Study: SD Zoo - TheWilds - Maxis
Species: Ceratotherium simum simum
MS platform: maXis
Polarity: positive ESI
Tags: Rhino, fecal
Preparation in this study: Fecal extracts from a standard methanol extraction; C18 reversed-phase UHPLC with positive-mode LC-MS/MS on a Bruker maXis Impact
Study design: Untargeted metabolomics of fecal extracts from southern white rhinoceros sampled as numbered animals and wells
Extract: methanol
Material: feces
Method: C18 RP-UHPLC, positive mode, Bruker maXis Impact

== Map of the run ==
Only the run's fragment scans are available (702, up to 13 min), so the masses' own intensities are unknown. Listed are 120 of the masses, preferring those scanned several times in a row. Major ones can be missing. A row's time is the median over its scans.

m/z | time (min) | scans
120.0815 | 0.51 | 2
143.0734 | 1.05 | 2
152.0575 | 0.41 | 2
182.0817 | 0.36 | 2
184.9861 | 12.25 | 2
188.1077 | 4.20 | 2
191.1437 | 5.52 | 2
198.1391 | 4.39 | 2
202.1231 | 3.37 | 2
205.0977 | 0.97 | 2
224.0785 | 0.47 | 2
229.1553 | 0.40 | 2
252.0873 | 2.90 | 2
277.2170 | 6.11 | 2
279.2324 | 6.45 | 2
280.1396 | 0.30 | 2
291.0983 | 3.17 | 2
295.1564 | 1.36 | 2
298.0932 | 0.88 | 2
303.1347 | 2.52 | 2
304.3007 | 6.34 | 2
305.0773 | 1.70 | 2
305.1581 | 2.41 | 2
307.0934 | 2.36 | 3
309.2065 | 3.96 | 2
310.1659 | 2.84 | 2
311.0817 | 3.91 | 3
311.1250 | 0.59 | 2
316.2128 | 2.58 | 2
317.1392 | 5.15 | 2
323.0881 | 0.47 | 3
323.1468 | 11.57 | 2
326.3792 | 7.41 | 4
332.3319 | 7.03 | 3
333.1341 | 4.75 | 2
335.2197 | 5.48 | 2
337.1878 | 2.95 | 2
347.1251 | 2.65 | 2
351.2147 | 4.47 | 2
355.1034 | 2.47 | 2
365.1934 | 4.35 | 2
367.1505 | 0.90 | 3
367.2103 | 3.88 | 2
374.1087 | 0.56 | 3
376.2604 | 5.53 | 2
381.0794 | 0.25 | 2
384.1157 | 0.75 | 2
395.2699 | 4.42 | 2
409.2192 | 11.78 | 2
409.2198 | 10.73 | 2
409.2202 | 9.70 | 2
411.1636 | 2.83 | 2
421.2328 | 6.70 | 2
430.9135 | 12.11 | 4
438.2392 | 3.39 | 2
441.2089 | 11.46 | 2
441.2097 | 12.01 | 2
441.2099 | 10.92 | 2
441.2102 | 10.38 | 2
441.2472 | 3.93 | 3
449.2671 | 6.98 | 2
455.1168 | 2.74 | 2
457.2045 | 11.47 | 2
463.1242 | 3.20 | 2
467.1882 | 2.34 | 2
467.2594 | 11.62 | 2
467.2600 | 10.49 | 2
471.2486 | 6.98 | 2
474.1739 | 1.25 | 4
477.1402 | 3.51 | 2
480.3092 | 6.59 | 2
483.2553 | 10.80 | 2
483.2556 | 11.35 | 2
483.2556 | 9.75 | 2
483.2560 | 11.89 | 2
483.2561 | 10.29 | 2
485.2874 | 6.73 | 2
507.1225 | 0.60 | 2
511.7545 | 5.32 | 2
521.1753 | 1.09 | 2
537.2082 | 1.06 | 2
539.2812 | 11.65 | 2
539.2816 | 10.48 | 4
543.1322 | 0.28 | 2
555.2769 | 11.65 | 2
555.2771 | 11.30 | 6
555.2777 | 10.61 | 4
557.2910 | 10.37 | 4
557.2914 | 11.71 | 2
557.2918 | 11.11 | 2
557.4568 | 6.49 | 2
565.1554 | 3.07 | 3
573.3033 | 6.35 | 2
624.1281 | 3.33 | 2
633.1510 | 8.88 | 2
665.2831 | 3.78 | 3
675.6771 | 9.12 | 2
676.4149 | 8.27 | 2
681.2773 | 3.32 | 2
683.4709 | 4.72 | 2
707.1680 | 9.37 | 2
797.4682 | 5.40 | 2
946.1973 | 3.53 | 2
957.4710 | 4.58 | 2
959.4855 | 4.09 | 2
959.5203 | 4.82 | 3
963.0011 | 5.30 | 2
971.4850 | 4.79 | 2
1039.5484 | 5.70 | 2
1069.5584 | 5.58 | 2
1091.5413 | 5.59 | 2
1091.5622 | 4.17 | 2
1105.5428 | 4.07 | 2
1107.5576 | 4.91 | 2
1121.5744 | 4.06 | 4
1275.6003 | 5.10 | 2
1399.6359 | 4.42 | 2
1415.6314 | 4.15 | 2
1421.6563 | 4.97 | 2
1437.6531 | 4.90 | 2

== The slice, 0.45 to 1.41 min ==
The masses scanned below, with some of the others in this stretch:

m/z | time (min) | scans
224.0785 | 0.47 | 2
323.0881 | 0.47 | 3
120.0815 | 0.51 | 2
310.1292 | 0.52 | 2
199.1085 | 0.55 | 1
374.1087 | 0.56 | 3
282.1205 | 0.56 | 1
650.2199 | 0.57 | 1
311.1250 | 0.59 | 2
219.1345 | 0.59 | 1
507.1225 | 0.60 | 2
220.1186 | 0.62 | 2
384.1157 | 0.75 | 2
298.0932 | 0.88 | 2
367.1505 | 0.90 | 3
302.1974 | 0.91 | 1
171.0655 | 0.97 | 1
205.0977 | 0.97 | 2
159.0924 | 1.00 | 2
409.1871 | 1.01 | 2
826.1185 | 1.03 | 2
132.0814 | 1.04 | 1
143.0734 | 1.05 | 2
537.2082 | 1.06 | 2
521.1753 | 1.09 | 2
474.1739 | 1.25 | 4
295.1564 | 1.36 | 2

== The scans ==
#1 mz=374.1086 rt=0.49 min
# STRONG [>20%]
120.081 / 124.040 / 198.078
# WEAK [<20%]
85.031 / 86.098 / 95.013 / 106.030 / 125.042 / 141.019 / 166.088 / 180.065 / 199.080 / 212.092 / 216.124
Likely formula C15H19NO10 ([M+H]+, ion C15H20NO10+). (p = 0.92). Class: Organooxygen compounds.
Assigned peaks:
  m/z 86.098 C5H12N+
  m/z 106.030 C6H4NO+
  m/z 120.081 C8H10N+
  m/z 124.040 C6H6NO2+
  m/z 141.019 C6H5O4+
  m/z 166.088 C9H12NO2+
  m/z 198.078 C9H12NO4+
  m/z 212.092 C10H14NO4+
Possible structures for C15H19NO10 [M+H]+ (probability):
  O=C(OCC(O)COC1OC(C(=O)O)C(O)C(O)C1O)c1cccnc1 (in silico): 15%
  O=C(OCC(CO)OC1OC(C(=O)O)C(O)C(O)C1O)c1cccnc1 (in silico): 6%
  something else: 79%

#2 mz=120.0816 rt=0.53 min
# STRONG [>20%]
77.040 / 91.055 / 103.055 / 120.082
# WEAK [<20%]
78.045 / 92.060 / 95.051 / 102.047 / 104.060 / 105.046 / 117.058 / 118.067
Composition C8H10N+; not identified further. May be an in-source fragment. (p = 1.00).
Assigned peaks:
  m/z 91.055 C7H7+ loss of CH3N
  m/z 102.047 C8H6+•
  m/z 103.055 C8H7+ loss of NH3
  m/z 120.082 precursor

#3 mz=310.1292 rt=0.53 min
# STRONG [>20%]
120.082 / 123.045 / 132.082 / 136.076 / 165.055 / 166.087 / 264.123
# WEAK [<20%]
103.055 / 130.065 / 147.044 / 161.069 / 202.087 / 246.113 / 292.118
Composition C15H20NO6+; not identified further. (p = 0.99). Class: Carboxylic acids and derivatives.
Assigned peaks:
  m/z 103.055 C8H7+
  m/z 120.082 C8H10N+
  m/z 123.045 C7H7O2+
  m/z 130.065 C9H8N+
  m/z 132.082 C9H10N+
  m/z 136.076 C8H10NO+
  m/z 147.044 C9H7O2+
  m/z 165.055 C9H9O3+
  m/z 166.087 C9H12NO2+
  m/z 202.087 C12H12NO2+
  m/z 246.113 C14H16NO3+ loss of CH2O2 + H2O
  m/z 264.123 C14H18NO4+ loss of CH2O2

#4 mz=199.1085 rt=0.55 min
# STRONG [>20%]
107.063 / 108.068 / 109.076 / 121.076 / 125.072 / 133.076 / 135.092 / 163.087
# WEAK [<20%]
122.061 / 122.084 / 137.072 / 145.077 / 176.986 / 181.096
Likely formula C9H14N2O3 ([M+H]+, ion C9H15N2O3+). (p = 0.97). Class: Diazines.
Assigned peaks:
  m/z 121.076 C7H9N2+ loss of C2H6O3
  m/z 122.061 C7H8NO+ loss of C2H7NO2
  m/z 122.084 C7H10N2+•
  m/z 125.072 C6H9N2O+ loss of C3H6O2
  m/z 133.076 C8H9N2+
  m/z 135.092 C8H11N2+ loss of CH2O2 + H2O
  m/z 137.072 C7H9N2O+ loss of C2H6O2
  m/z 145.077 C9H9N2+ loss of 3 H2O
  m/z 163.087 C9H11N2O+ loss of 2 H2O
Possible structures for C9H14N2O3 [M+H]+ (probability):
  2-Methyl-3-(2',3',4'-trihydroxybutyl)pyrazine, Cc1nccnc1CC(O)C(O)CO: 36%
  4-(6-methylpyrazin-2-yl)butane-1,2,3-triol, Cc1cncc(CC(O)C(O)CO)n1: 17%
  something else: 47%

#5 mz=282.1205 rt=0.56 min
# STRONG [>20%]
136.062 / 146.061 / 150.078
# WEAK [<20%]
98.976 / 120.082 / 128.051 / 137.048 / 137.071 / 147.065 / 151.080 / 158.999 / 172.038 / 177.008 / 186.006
Ion formula probably C11H16N5O4+. (p = 0.84). Class: Purine nucleosides.
Assigned peaks:
  m/z 120.082 C8H10N+
  m/z 128.051 C9H6N+
  m/z 136.062 C5H6N5+
  m/z 137.048 C7H7NO2+•
  m/z 146.061 C9H8NO+
  m/z 150.078 C6H8N5+

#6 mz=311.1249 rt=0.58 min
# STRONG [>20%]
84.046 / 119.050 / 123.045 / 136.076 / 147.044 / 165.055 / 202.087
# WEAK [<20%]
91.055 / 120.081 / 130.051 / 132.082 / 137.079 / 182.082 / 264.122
Formula C14H18N2O6, ion [M+H]+. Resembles Glutamyltyrosine (NC(CCC(=O)NC(Cc1ccc(O)cc1)C(=O)O)C(=O)O) but not peak for peak; possibly an isomer. (Carboxylic acids and derivatives).
Assigned peaks:
  m/z 84.046 C4H6NO+
  m/z 91.055 C7H7+
  m/z 119.050 C8H7O+
  m/z 123.045 C7H7O2+
  m/z 130.051 C5H8NO3+
  m/z 136.076 C8H10NO+
  m/z 147.044 C9H7O2+
  m/z 165.055 C9H9O3+
  m/z 182.082 C9H12NO3+
  m/z 202.087 C12H12NO2+

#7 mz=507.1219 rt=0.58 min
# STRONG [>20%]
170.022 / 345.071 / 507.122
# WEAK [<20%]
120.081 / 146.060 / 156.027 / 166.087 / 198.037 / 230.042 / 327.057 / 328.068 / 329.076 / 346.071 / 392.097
Neutral losses: C6H10O5 to 345.071, C6H12O6 to 327.057. Small ions: 120.081 C8H10N+.

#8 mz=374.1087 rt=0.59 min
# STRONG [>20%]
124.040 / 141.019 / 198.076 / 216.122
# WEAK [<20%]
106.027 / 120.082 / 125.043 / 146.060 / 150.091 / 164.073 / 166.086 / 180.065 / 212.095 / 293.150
Likely formula C15H19NO10 ([M+H]+, ion C15H20NO10+). (p = 0.87). Class: Organooxygen compounds. This scan alone may not settle the call.
Assigned peaks:
  m/z 120.082 C8H10N+
  m/z 124.040 C6H6NO2+
  m/z 141.019 C6H5O4+
  m/z 150.091 C9H12NO+
  m/z 180.065 C9H10NO3+
  m/z 198.076 C9H12NO4+
Possible structures for C15H19NO10 [M+H]+ (probability):
  O=C(OCC(O)COC1OC(C(=O)O)C(O)C(O)C1O)c1cccnc1 (in silico): 14%
  O=C(OCC(CO)OC1OC(C(=O)O)C(O)C(O)C1O)c1cccnc1 (in silico): 6%
  something else: 80%

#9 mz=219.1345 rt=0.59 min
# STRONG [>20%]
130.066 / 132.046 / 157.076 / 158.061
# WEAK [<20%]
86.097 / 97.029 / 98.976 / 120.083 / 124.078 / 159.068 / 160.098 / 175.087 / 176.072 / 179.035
Composition C9H19N2O4+; not identified further. Much of the strong signal is not assigned to this ion.

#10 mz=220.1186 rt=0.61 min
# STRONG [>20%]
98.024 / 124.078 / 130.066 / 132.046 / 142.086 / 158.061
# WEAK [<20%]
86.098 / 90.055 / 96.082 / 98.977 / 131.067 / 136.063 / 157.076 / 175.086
Small ions: 96.082 C6H10N+, 90.055 C3H8NO2+.

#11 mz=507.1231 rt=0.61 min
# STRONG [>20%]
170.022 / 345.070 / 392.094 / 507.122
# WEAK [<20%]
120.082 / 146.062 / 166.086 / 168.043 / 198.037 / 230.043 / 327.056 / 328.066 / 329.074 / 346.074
Neutral losses: C6H10O5 to 345.070. Small ions: 120.082 C8H10N+.

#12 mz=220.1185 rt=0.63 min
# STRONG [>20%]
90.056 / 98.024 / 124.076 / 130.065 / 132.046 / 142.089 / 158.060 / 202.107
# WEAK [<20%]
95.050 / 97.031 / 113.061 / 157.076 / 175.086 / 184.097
[M+H]+ of C9H17NO5, probably pantothenic acid, CC(C)(CO)C(O)C(=O)NCCC(=O)O. (p = 0.80). Class: Organooxygen compounds.
Assigned peaks:
  m/z 90.056 C3H8NO2+
  m/z 95.050 C6H7O+
  m/z 98.024 C4H4NO2+
  m/z 113.061 C6H9O2+
  m/z 124.076 C7H10NO+
  m/z 130.065 C9H8N+
  m/z 132.046 C8H6NO+
Possible structures for C9H17NO5 [M+H]+ (probability):
  pantothenic acid, CC(C)(CO)C(O)C(=O)NCCC(=O)O: 80%
  3-[(3,5-dihydroxy-3-methylpentanoyl)amino]propanoic acid, CC(O)(CCO)CC(=O)NCCC(=O)O: 3%
  something else: 17%

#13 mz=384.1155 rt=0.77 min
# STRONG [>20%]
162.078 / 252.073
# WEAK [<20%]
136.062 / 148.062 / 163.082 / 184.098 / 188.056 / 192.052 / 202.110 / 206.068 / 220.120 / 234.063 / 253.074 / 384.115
Neutral formula C14H17N5O8 ([M+H]+); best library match S-N6-succinyladenosine, SMILES O=C(O)CC(Nc1ncnc2c1ncn2C1OC(CO)C(O)C1O)C(=O)O. Belongs to Nucleosides, nucleotides, and analogues / Purine nucleosides.
Assigned peaks:
  m/z 162.078 C7H8N5+
  m/z 188.056 C7H10NO5+
  m/z 206.068 C8H8N5O2+
  m/z 384.115 precursor

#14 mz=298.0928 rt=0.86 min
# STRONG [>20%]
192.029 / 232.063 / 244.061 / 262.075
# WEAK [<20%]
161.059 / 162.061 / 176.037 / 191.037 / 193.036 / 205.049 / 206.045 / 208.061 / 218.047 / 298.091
Ion formula probably C13H16NO7+. (p = 0.69).
Assigned peaks:
  m/z 193.036 C6H9O7+
  m/z 206.045 C10H8NO4+ loss of C3H8O3
  m/z 208.061 C10H10NO4+ loss of C3H6O3
  m/z 218.047 C11H8NO4+
  m/z 232.063 C12H10NO4+
  m/z 244.061 C13H10NO4+ loss of 3 H2O
  m/z 298.091 precursor
Possible structures for C13H15NO7 [M+H]+ (probability):
  CCOC(=O)CCCc1ncc(O)c(C(=O)O)c1C(=O)O: 7%
  COC(=O)CCc1ncc(O)c(C(=O)OC)c1C(=O)OC: 4%
  something else: 89%

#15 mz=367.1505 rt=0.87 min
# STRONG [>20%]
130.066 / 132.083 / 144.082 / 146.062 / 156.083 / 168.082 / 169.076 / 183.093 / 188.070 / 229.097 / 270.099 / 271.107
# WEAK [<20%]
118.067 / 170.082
Likely formula C17H22N2O7 ([M+H]+, ion C17H23N2O7+). (p = 0.96).
Assigned peaks:
  m/z 130.066 C9H8N+
  m/z 144.082 C10H10N+
  m/z 146.062 C9H8NO+
  m/z 156.083 C11H10N+
  m/z 168.082 C12H10N+
  m/z 169.076 C11H9N2+
  m/z 170.082 C8H12NO3+
  m/z 183.093 C12H11N2+
  m/z 229.097 C10H15NO5+•
  m/z 270.099 C12H16NO6+ loss of C5H7NO
  m/z 271.107 C12H17NO6+•
Possible structures for C17H22N2O7 [M+H]+ (probability):
  1-beta-D-Glucopyranosyl-L-tryptophan, NC(Cc1cn(C2OC(CO)C(O)C(O)C2O)c2ccccc12)C(=O)O: 18%
  O=CC(NC(Cc1c[nH]c2ccccc12)C(=O)O)C(O)C(O)C(O)CO (in silico): 4%
  something else: 78%

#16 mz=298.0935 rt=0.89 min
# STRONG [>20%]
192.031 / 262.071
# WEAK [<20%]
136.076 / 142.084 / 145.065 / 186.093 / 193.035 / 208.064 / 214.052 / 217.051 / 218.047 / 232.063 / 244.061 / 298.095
Ion formula probably C13H16NO7+. (p = 0.75).
Assigned peaks:
  m/z 136.076 C8H10NO+
  m/z 145.065 C10H9O+
  m/z 186.093 C12H12NO+
  m/z 192.031 C9H6NO4+
  m/z 214.052 C12H8NO3+
  m/z 217.051 C12H9O4+
  m/z 218.047 C11H8NO4+
  m/z 232.063 C12H10NO4+
  m/z 244.061 C13H10NO4+ loss of 3 H2O
  m/z 262.071 C13H12NO5+ loss of 2 H2O
  m/z 298.095 precursor

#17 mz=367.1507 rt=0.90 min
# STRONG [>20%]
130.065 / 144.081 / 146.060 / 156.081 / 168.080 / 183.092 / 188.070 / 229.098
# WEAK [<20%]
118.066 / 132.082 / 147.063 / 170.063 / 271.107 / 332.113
[M+H]+ of C17H22N2O7, probably 1-beta-D-Glucopyranosyl-L-tryptophan, NC(Cc1cn(C2OC(CO)C(O)C(O)C2O)c2ccccc12)C(=O)O. (p = 0.70). Class: Nucleoside and nucleotide analogues.
Assigned peaks:
  m/z 118.066 C8H8N+
  m/z 130.065 C9H8N+ indolylmethyl (quinolinium)
  m/z 132.082 C9H10N+
  m/z 144.081 C10H10N+
  m/z 146.060 C9H8NO+
  m/z 156.081 C11H10N+
  m/z 183.092 C12H11N2+
  m/z 229.098 C13H13N2O2+
  m/z 271.107 C12H17NO6+•
  m/z 332.113 C17H18NO6+ loss of H2O + NH3
Possible structures for C17H22N2O7 [M+H]+ (probability):
  1-beta-D-Glucopyranosyl-L-tryptophan, NC(Cc1cn(C2OC(CO)C(O)C(O)C2O)c2ccccc12)C(=O)O: 70%
  Tryptophan 2-C-mannoside, NC(Cc1c(C2OC(CO)C(O)C(O)C2O)[nH]c2ccccc12)C(=O)O: 9%
  something else: 21%

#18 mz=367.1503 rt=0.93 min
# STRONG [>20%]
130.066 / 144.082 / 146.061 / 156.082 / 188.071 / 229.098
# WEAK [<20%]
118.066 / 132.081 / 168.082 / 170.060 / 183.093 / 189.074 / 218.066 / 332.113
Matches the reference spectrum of 1-beta-D-Glucopyranosyl-L-tryptophan. Formula C17H22N2O7, ion [M+H]+, structure OC(=O)C(N)Cc1cn(C2OC(CO)C(O)C(O)C2O)c2ccccc12. (Nucleosides, nucleotides, and analogues > Nucleoside and nucleotide analogues).
Assigned peaks:
  m/z 118.066 C8H8N+
  m/z 130.066 C9H8N+ indolylmethyl (quinolinium)
  m/z 132.081 C9H10N+
  m/z 144.082 C10H10N+
  m/z 146.061 C9H8NO+
  m/z 156.082 C11H10N+
  m/z 168.082 C12H10N+
  m/z 170.060 C11H8NO+
  m/z 183.093 C12H11N2+
  m/z 188.071 C11H10NO2+
  m/z 218.066 C8H12NO6+
  m/z 229.098 C13H13N2O2+

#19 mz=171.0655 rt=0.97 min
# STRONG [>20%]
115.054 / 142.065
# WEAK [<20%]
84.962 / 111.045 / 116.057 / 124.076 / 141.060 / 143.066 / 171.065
Neutral losses: C2H4O2 to 111.045.

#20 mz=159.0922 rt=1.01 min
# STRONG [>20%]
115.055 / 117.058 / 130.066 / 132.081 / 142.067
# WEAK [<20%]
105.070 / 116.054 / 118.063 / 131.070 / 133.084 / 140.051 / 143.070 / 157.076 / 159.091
Likely formula C10H10N2 ([M+H]+, ion C10H11N2+). (p = 0.94). Class: Indoles and derivatives.
Assigned peaks:
  m/z 105.070 C8H9+ loss of C2H2N2
  m/z 115.055 C9H7+ loss of CH4N2
  m/z 117.058 C8H7N+•
  m/z 130.066 C9H8N+ loss of CH3N
  m/z 132.081 C9H10N+ loss of HCN
  m/z 159.091 precursor
Possible structures for C10H10N2 [M+H]+ (probability):
  1,2,3,4-tetrahydropyrrolo[2,3-b]indole, c1ccc2c3c([nH]c2c1)NCC3: 39%
  3-(aziridin-2-yl)-1H-indole, c1ccc2c(C3CN3)c[nH]c2c1: 10%
  2-(1H-indol-3-yl)ethanimine, N=CCc1c[nH]c2ccccc12: 6%
  something else: 45%

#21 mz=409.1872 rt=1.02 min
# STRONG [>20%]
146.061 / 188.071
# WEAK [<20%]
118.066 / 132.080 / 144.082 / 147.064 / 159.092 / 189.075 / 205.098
Composition C22H25N4O4+; not identified further. (p = 0.99). Class: Indoles and derivatives.
Assigned peaks:
  m/z 144.082 C10H10N+
  m/z 146.061 C9H8NO+
  m/z 159.092 C10H11N2+
  m/z 188.071 C11H10NO2+
  m/z 205.098 C11H13N2O2+

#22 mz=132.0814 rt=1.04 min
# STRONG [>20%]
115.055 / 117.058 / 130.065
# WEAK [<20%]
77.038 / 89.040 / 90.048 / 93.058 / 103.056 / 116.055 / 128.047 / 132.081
Composition C9H10N+; not identified further. May be an in-source fragment. (p = 1.00).
Assigned peaks:
  m/z 77.038 C6H5+ loss of C3H5N
  m/z 93.058 C6H7N+•
  m/z 115.055 C9H7+ loss of NH3
  m/z 117.058 C8H7N+•
  m/z 132.081 precursor

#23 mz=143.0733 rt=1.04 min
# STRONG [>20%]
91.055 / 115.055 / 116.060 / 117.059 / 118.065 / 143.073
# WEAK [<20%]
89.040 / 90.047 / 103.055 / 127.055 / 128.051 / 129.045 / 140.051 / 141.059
Small ions: 127.055 C10H7+, 115.055 C9H7+, 103.055 C8H7+, 91.055 C7H7+, 89.040 C7H5+. Commonly read as 91.055 (benzyl or tropylium), though other structures fit.

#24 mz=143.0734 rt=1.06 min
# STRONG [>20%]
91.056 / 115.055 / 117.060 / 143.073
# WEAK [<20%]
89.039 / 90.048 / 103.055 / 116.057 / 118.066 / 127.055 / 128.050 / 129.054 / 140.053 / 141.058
Small ions: 128.050 C9H6N+, 127.055 C10H7+, 115.055 C9H7+, 103.055 C8H7+, 91.056 C7H7+, 89.039 C7H5+. Commonly read as 91.056 (benzyl or tropylium), though other structures fit.

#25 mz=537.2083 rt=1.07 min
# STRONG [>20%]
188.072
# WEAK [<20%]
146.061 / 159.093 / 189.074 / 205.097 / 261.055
No confident match or formula.

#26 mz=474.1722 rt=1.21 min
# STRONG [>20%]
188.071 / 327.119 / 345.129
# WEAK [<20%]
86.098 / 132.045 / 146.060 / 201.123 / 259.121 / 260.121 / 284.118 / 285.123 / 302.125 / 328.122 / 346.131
[M+H]+ of C20H23N7O7, probably Folinic acid, Nc1nc(=O)c2c([nH]1)NCC(CNc1ccc(C(=O)NC(CCC(=O)O)C(=O)O)cc1)N2C=O. (p = 0.74). Class: Carboxylic acids and derivatives.
Assigned peaks:
  m/z 132.045 C8H6NO+
  m/z 146.060 C9H8NO+
  m/z 188.071 C11H10NO2+
  m/z 259.121 C13H15N4O2+
  m/z 345.129 C12H19N5O7+•
Possible structures for C20H23N7O7 [M+H]+ (probability):
  Folinic acid, Nc1nc(=O)c2c([nH]1)NCC(CNc1ccc(C(=O)NC(CCC(=O)O)C(=O)O)cc1)N2C=O: 74%
  CN1C(=O)c2nc(N)nc(=O)n2CC1CNc1ccc(C(=O)NC(CCC(=O)O)C(=O)O)cc1: 5%
  10-Formyltetrahydrofolate, Nc1nc2c(c(=O)[nH]1)NC(CN(C=O)c1ccc(C(=O)NC(CCC(=O)O)C(=O)O)cc1)CN2: 3%
  something else: 18%

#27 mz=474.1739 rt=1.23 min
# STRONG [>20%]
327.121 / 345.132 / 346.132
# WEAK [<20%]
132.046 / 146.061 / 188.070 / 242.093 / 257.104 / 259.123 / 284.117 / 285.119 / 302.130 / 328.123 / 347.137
[M+H]+ of C20H23N7O7, probably Folinic acid, Nc1nc(=O)c2c([nH]1)NCC(CNc1ccc(C(=O)NC(CCC(=O)O)C(=O)O)cc1)N2C=O. (p = 0.74). Class: Carboxylic acids and derivatives.
Assigned peaks:
  m/z 132.046 C8H6NO+
  m/z 284.117 C14H14N5O2+
  m/z 345.132 C15H17N6O4+
Possible structures for C20H23N7O7 [M+H]+ (probability):
  Folinic acid, Nc1nc(=O)c2c([nH]1)NCC(CNc1ccc(C(=O)NC(CCC(=O)O)C(=O)O)cc1)N2C=O: 74%
  CN1C(=O)c2nc(N)nc(=O)n2CC1CNc1ccc(C(=O)NC(CCC(=O)O)C(=O)O)cc1: 5%
  10-Formyltetrahydrofolate, Nc1nc2c(c(=O)[nH]1)NC(CN(C=O)c1ccc(C(=O)NC(CCC(=O)O)C(=O)O)cc1)CN2: 3%
  something else: 18%

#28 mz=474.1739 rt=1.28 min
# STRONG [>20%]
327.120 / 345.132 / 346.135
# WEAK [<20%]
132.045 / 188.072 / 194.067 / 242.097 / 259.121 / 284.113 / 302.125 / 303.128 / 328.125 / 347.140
[M+H]+ of C20H23N7O7, probably Folinic acid, Nc1nc(=O)c2c([nH]1)NCC(CNc1ccc(C(=O)NC(CCC(=O)O)C(=O)O)cc1)N2C=O. (p = 0.75). Class: Carboxylic acids and derivatives.
Assigned peaks:
  m/z 132.045 C8H6NO+
  m/z 188.072 C11H10NO2+
  m/z 259.121 C13H15N4O2+
  m/z 345.132 C15H17N6O4+
Possible structures for C20H23N7O7 [M+H]+ (probability):
  Folinic acid, Nc1nc(=O)c2c([nH]1)NCC(CNc1ccc(C(=O)NC(CCC(=O)O)C(=O)O)cc1)N2C=O: 75%
  CN1C(=O)c2nc(N)nc(=O)n2CC1CNc1ccc(C(=O)NC(CCC(=O)O)C(=O)O)cc1: 5%
  10-Formyltetrahydrofolate, Nc1nc2c(c(=O)[nH]1)NC(CN(C=O)c1ccc(C(=O)NC(CCC(=O)O)C(=O)O)cc1)CN2: 3%
  something else: 17%

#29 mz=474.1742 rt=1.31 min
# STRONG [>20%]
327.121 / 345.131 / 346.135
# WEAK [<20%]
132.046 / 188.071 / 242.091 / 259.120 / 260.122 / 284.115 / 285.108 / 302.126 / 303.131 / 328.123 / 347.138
[M+H]+ of C20H23N7O7, probably Folinic acid, Nc1nc(=O)c2c([nH]1)NCC(CNc1ccc(C(=O)NC(CCC(=O)O)C(=O)O)cc1)N2C=O. (p = 0.75). Class: Carboxylic acids and derivatives.
Assigned peaks:
  m/z 188.071 C11H10NO2+
  m/z 345.131 C15H17N6O4+
Possible structures for C20H23N7O7 [M+H]+ (probability):
  Folinic acid, Nc1nc(=O)c2c([nH]1)NCC(CNc1ccc(C(=O)NC(CCC(=O)O)C(=O)O)cc1)N2C=O: 75%
  CN1C(=O)c2nc(N)nc(=O)n2CC1CNc1ccc(C(=O)NC(CCC(=O)O)C(=O)O)cc1: 5%
  10-Formyltetrahydrofolate, Nc1nc2c(c(=O)[nH]1)NC(CN(C=O)c1ccc(C(=O)NC(CCC(=O)O)C(=O)O)cc1)CN2: 3%
  something else: 17%

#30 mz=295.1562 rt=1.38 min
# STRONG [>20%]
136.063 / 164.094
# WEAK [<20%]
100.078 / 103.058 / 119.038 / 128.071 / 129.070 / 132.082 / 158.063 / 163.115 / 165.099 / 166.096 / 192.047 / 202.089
Small ions: 132.082 C9H10N+, 129.070 C10H9+.

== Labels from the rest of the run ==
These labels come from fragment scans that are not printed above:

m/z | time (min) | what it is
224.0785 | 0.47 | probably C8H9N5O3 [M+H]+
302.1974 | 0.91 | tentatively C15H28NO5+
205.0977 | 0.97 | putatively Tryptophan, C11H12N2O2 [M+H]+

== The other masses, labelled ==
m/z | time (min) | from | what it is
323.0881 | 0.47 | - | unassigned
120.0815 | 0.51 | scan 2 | C8H10N+
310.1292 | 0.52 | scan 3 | C15H20NO6+
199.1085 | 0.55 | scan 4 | probably C9H14N2O3 [M+H]+
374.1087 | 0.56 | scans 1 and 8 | probably C15H19NO10 [M+H]+
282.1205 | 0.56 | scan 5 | tentatively C11H16N5O4+
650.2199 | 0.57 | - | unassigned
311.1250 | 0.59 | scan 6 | tentatively Glutamyltyrosine or an isomer, C14H18N2O6 [M+H]+
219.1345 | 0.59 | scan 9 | probably C9H19N2O4+ (the spectrum may be mixed)
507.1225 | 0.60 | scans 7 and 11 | unassigned
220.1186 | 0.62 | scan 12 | likely pantothenic acid, C9H17NO5 [M+H]+
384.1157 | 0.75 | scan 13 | putatively S-N6-succinyladenosine, C14H17N5O8 [M+H]+
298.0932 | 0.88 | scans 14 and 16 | tentatively C13H16NO7+
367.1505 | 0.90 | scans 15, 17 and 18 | likely 1-beta-D-Glucopyranosyl-L-tryptophan, C17H22N2O7 [M+H]+
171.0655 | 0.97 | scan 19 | unassigned
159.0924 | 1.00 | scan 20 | probably C10H10N2 [M+H]+
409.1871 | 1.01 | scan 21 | C22H25N4O4+
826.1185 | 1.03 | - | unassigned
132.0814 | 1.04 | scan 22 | C9H10N+
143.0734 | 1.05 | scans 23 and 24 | unassigned
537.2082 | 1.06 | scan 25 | unassigned
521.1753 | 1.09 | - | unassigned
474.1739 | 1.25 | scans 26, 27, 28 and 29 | likely Folinic acid, C20H23N7O7 [M+H]+
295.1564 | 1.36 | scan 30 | unassigned